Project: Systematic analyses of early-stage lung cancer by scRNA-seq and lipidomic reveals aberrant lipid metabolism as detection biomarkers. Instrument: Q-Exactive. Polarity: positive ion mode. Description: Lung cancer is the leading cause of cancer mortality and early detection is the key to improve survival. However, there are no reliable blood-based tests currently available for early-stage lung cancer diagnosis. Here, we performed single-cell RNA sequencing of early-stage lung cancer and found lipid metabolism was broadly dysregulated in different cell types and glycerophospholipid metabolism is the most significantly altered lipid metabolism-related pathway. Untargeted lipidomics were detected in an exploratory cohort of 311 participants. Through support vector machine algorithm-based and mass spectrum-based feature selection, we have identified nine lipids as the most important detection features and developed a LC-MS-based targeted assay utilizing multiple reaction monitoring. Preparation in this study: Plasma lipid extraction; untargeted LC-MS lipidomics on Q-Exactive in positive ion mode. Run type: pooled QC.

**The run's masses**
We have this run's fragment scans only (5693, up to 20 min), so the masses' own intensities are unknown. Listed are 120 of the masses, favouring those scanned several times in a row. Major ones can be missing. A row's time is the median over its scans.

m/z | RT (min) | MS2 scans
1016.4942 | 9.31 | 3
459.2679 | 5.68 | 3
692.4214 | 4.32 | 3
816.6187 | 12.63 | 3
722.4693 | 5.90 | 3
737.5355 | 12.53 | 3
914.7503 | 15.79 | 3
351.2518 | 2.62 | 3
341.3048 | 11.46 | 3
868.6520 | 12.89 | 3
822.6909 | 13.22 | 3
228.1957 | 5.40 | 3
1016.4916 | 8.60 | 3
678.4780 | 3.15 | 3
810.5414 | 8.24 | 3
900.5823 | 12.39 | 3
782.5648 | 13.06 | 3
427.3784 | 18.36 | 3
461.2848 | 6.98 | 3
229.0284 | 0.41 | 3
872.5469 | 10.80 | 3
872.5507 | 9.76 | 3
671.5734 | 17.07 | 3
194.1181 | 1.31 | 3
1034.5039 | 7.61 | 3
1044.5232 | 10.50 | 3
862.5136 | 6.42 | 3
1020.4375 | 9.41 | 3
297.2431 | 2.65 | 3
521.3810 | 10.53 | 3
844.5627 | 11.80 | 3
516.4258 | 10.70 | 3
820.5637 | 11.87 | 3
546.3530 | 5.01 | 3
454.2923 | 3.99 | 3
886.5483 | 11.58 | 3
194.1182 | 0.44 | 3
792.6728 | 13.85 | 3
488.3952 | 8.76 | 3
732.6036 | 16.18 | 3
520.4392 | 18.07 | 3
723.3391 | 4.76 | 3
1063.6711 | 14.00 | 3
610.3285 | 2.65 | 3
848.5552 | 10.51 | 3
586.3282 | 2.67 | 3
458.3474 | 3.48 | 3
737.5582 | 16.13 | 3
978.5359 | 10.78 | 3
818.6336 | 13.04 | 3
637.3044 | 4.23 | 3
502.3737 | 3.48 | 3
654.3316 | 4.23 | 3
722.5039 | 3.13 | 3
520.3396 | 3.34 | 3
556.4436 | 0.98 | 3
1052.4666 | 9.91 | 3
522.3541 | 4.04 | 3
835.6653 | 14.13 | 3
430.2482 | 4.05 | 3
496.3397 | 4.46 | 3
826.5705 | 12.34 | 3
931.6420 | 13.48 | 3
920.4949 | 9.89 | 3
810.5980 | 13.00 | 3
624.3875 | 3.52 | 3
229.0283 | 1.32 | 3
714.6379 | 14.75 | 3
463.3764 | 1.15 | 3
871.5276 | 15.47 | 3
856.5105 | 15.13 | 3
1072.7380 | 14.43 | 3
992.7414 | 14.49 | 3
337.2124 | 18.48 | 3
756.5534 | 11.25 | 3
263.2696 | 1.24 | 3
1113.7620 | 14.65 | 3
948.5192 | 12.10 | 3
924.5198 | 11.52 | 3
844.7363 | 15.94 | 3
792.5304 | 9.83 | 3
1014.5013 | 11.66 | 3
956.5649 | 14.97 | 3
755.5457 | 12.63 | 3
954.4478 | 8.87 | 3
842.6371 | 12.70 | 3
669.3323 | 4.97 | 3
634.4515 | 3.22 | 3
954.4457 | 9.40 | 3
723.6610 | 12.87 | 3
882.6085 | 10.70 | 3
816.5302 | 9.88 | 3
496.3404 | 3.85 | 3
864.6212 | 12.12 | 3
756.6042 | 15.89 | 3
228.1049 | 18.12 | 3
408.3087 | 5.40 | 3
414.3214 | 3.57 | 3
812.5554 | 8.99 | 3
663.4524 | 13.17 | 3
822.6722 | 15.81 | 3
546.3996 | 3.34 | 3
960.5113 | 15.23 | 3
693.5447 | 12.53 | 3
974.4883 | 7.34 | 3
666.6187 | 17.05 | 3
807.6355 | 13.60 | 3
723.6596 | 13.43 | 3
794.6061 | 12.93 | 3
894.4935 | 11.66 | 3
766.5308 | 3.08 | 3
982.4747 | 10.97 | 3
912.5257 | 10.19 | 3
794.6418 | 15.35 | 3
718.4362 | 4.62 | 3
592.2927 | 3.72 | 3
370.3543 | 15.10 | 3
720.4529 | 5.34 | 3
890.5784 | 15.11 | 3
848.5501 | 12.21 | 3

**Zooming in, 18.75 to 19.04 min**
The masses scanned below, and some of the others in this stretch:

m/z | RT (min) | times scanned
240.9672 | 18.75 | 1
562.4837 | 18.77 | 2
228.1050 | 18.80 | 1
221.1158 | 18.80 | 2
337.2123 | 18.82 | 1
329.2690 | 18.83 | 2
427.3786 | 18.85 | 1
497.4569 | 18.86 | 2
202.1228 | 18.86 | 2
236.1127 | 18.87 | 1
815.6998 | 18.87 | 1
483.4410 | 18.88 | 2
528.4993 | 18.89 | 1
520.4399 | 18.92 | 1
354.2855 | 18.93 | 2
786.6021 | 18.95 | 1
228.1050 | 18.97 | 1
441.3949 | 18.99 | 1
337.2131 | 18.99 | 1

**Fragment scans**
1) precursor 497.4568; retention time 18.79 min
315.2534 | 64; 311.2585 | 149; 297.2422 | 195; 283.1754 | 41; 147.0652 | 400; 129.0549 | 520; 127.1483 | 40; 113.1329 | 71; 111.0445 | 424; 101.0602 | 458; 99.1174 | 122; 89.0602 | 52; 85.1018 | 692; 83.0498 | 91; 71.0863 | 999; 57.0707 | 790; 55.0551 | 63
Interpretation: Ion formula C31H61O4+; adduct and structure open. Class: Fatty Acyls.
Peaks: m/z 55.0551 C4H7+ | m/z 57.0707 C4H9+ | m/z 71.0863 C5H11+ | m/z 83.0498 C5H7O+ | m/z 85.1018 C6H13+ | m/z 99.1174 C7H15+ | m/z 101.0602 C5H9O2+ | m/z 111.0445 C6H7O2+ | m/z 113.1329 C8H17+ | m/z 127.1483 C9H19+ | m/z 129.0549 C6H9O3+ | m/z 147.0652 C6H11O4+ | m/z 297.2422 C18H33O3+ | m/z 311.2585 C19H35O3+ | m/z 315.2534 C18H35O4+

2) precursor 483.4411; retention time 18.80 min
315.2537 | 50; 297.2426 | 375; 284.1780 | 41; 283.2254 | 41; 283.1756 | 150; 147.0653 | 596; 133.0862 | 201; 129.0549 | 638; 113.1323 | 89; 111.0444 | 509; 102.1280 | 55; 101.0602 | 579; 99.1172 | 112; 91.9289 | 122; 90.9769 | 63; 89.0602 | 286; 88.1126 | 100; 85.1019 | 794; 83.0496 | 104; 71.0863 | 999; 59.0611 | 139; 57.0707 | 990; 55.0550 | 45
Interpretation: Likely formula C30H58O4 ([M+H]+, ion C30H59O4+). Class: Fatty Acyls.
Possible structures for C30H58O4 [M+H]+ (probability): bis(10-methylundecyl) hexanedioate, CC(C)CCCCCCCCCOC(=O)CCCCC(=O)OCCCCCCCCCC(C)C (24%) | didodecyl hexanedioate, CCCCCCCCCCCCOC(=O)CCCCC(=O)OCCCCCCCCCCCC (9%) | bis(2-ethyldecyl) hexanedioate, CCCCCCCCC(CC)COC(=O)CCCCC(=O)OCC(CC)CCCCCCCC (5%) | bis(2-butyloctyl) hexanedioate, CCCCCCC(CCCC)COC(=O)CCCCC(=O)OCC(CCCC)CCCCCC (4%) | something else (58%)
Peaks: m/z 55.0550 C4H7+ | m/z 57.0707 C4H9+ | m/z 71.0863 C5H11+ | m/z 83.0496 C5H7O+ | m/z 85.1019 C6H13+ | m/z 99.1172 C7H15+ | m/z 101.0602 C5H9O2+ | m/z 111.0444 C6H7O2+ | m/z 113.1323 C8H17+ | m/z 129.0549 C6H9O3+ | m/z 147.0653 C6H11O4+ | m/z 297.2426 C18H33O3+ | m/z 315.2537 C18H35O4+

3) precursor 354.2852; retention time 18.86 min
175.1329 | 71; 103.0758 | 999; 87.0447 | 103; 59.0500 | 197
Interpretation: Likely formula C17H36O6 ([M+NH4]+, ion C17H40NO6+). Class: Organooxygen compounds.
Possible structures for C17H36O6 [M+NH4]+ (probability): CCCCOCCOCCOCOCCOCCOCCCC (42%) | something else (58%)
Peaks: m/z 59.0500 C3H7O+ | m/z 87.0447 C4H7O2+ | m/z 103.0758 C5H11O2+ | m/z 175.1329 C9H19O3+

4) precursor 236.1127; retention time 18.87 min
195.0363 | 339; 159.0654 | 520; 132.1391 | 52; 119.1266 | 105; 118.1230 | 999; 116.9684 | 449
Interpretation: Ion formula C9H18NO6+; adduct and structure open.
Peaks: m/z 159.0654 C7H11O4+ loss of C2H7NO2

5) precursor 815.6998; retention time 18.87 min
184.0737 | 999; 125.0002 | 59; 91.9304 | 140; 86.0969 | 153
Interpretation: SM 42:1;O2, C47H95N2O6P, [M+H]+; sphingomyelin by its class-specific fragments.
Peaks: m/z 86.0969 C5H12N+ | m/z 125.0002 C2H6O4P+

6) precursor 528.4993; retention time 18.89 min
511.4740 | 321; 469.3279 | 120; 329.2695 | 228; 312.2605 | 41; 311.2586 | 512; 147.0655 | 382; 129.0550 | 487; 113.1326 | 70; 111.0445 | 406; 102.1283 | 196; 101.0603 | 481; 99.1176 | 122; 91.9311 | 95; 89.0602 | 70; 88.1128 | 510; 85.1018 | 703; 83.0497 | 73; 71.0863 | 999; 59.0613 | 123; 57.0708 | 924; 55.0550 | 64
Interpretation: Ion formula C32H66NO4+; adduct and structure open. Class: Fatty Acyls.
Peaks: m/z 55.0550 C4H7+ | m/z 57.0708 C4H9+ | m/z 71.0863 C5H11+ | m/z 83.0497 C5H7O+ | m/z 85.1018 C6H13+ | m/z 99.1176 C7H15+ | m/z 101.0603 C5H9O2+ | m/z 111.0445 C6H7O2+ | m/z 113.1326 C8H17+ | m/z 129.0550 C6H9O3+ | m/z 147.0655 C6H11O4+ | m/z 329.2695 C19H37O4+ | m/z 511.4740 C32H63O4+ loss of NH3

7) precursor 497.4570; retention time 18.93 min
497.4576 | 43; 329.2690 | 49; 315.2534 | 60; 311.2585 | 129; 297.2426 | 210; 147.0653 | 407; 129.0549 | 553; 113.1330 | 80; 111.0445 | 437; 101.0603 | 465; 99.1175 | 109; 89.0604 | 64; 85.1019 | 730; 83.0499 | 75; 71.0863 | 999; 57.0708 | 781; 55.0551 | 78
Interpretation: Ion formula C31H61O4+; adduct and structure open. Class: Fatty Acyls.
Peaks: m/z 55.0551 C4H7+ | m/z 57.0708 C4H9+ | m/z 71.0863 C5H11+ | m/z 83.0499 C5H7O+ | m/z 85.1019 C6H13+ | m/z 99.1175 C7H15+ | m/z 101.0603 C5H9O2+ | m/z 111.0445 C6H7O2+ | m/z 113.1330 C8H17+ | m/z 129.0549 C6H9O3+ | m/z 147.0653 C6H11O4+ | m/z 297.2426 C18H33O3+ | m/z 311.2585 C19H35O3+ | m/z 315.2534 C18H35O4+ | m/z 329.2690 C19H37O4+ | m/z 497.4576 precursor

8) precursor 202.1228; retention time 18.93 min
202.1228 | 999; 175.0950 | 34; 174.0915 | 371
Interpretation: Ion formula C13H16NO+; adduct and structure open.
Peaks: m/z 174.0915 C11H12NO+ loss of C2H4 | m/z 202.1228 precursor

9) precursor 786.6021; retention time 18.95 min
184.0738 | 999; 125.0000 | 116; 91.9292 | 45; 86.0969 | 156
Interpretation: phosphatidylcholine; PC 36:2; C44H84NO8P; [M+H]+. Only the total of carbons and double bonds is known.
Peaks: m/z 86.0969 C5H12N+ | m/z 125.0000 C2H6O4P+

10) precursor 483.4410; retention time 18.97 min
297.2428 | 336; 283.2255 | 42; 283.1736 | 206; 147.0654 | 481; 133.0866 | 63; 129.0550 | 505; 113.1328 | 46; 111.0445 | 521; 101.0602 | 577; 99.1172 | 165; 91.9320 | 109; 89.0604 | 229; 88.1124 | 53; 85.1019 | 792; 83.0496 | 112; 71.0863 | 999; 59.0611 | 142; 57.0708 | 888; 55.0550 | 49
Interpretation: Likely formula C30H58O4 ([M+H]+, ion C30H59O4+). Class: Fatty Acyls.
Possible structures for C30H58O4 [M+H]+ (probability): bis(10-methylundecyl) hexanedioate, CC(C)CCCCCCCCCOC(=O)CCCCC(=O)OCCCCCCCCCC(C)C (24%) | didodecyl hexanedioate, CCCCCCCCCCCCOC(=O)CCCCC(=O)OCCCCCCCCCCCC (9%) | bis(2-ethyldecyl) hexanedioate, CCCCCCCCC(CC)COC(=O)CCCCC(=O)OCC(CC)CCCCCCCC (5%) | bis(2-butyloctyl) hexanedioate, CCCCCCC(CCCC)COC(=O)CCCCC(=O)OCC(CCCC)CCCCCC (4%) | something else (58%)
Peaks: m/z 55.0550 C4H7+ | m/z 57.0708 C4H9+ | m/z 71.0863 C5H11+ | m/z 83.0496 C5H7O+ | m/z 85.1019 C6H13+ | m/z 99.1172 C7H15+ | m/z 101.0602 C5H9O2+ | m/z 111.0445 C6H7O2+ | m/z 113.1328 C8H17+ | m/z 129.0550 C6H9O3+ | m/z 147.0654 C6H11O4+ | m/z 297.2428 C18H33O3+

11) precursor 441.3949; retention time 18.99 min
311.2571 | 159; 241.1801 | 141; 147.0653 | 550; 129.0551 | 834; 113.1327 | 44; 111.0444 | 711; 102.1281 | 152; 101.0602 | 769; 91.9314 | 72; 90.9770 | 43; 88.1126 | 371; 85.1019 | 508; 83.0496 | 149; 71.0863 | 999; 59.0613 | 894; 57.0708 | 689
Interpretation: Likely formula C27H52O4 ([M+H]+, ion C27H53O4+). Class: Fatty Acyls.
Possible structures for C27H52O4 [M+H]+ (probability): CCCCCCCCCCCCCOC(=O)CCCCC(=O)OCCCCCCCC (in silico) (14%) | something else (86%)
Peaks: m/z 57.0708 C4H9+ | m/z 71.0863 C5H11+ | m/z 83.0496 C5H7O+ | m/z 85.1019 C6H13+ | m/z 101.0602 C5H9O2+ | m/z 111.0444 C6H7O2+ | m/z 113.1327 C8H17+ | m/z 129.0551 C6H9O3+ | m/z 147.0653 C6H11O4+ | m/z 241.1801 C14H25O3+

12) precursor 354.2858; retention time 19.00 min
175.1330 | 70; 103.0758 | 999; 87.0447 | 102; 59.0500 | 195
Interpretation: Likely formula C17H36O6 ([M+NH4]+, ion C17H40NO6+). Class: Organooxygen compounds.
Possible structures for C17H36O6 [M+NH4]+ (probability): CCCCOCCOCCOCOCCOCCOCCCC (42%) | something else (58%)
Peaks: m/z 59.0500 C3H7O+ | m/z 87.0447 C4H7O2+ | m/z 103.0758 C5H11O2+ | m/z 175.1330 C9H19O3+

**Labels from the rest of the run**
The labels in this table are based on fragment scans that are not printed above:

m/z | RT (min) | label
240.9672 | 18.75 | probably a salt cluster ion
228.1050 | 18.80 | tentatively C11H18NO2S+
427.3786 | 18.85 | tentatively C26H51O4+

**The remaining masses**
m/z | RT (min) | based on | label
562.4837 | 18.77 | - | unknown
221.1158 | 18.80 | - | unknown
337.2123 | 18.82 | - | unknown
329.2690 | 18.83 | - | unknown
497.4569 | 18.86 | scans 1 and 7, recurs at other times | C31H61O4+ (perhaps background, or a peak's tail)
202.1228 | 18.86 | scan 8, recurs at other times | C13H16NO+ (perhaps background, or a peak's tail)
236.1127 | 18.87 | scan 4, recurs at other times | C9H18NO6+ (perhaps background, or a peak's tail)
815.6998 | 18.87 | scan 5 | SM 42:1;O2, C47H95N2O6P [M+H]+
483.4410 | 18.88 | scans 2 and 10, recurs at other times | probably C30H58O4 [M+H]+ (perhaps background, or a peak's tail)
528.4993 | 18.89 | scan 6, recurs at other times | C32H66NO4+ (perhaps background, or a peak's tail)
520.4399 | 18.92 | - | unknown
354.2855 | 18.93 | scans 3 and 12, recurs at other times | probably C17H36O6 [M+NH4]+ (perhaps background, or a peak's tail)
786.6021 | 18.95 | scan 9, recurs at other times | PC 36:2, C44H84NO8P [M+H]+ (perhaps background, or a peak's tail)
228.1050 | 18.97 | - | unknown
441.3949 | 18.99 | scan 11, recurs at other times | probably C27H52O4 [M+H]+ (perhaps background, or a peak's tail)
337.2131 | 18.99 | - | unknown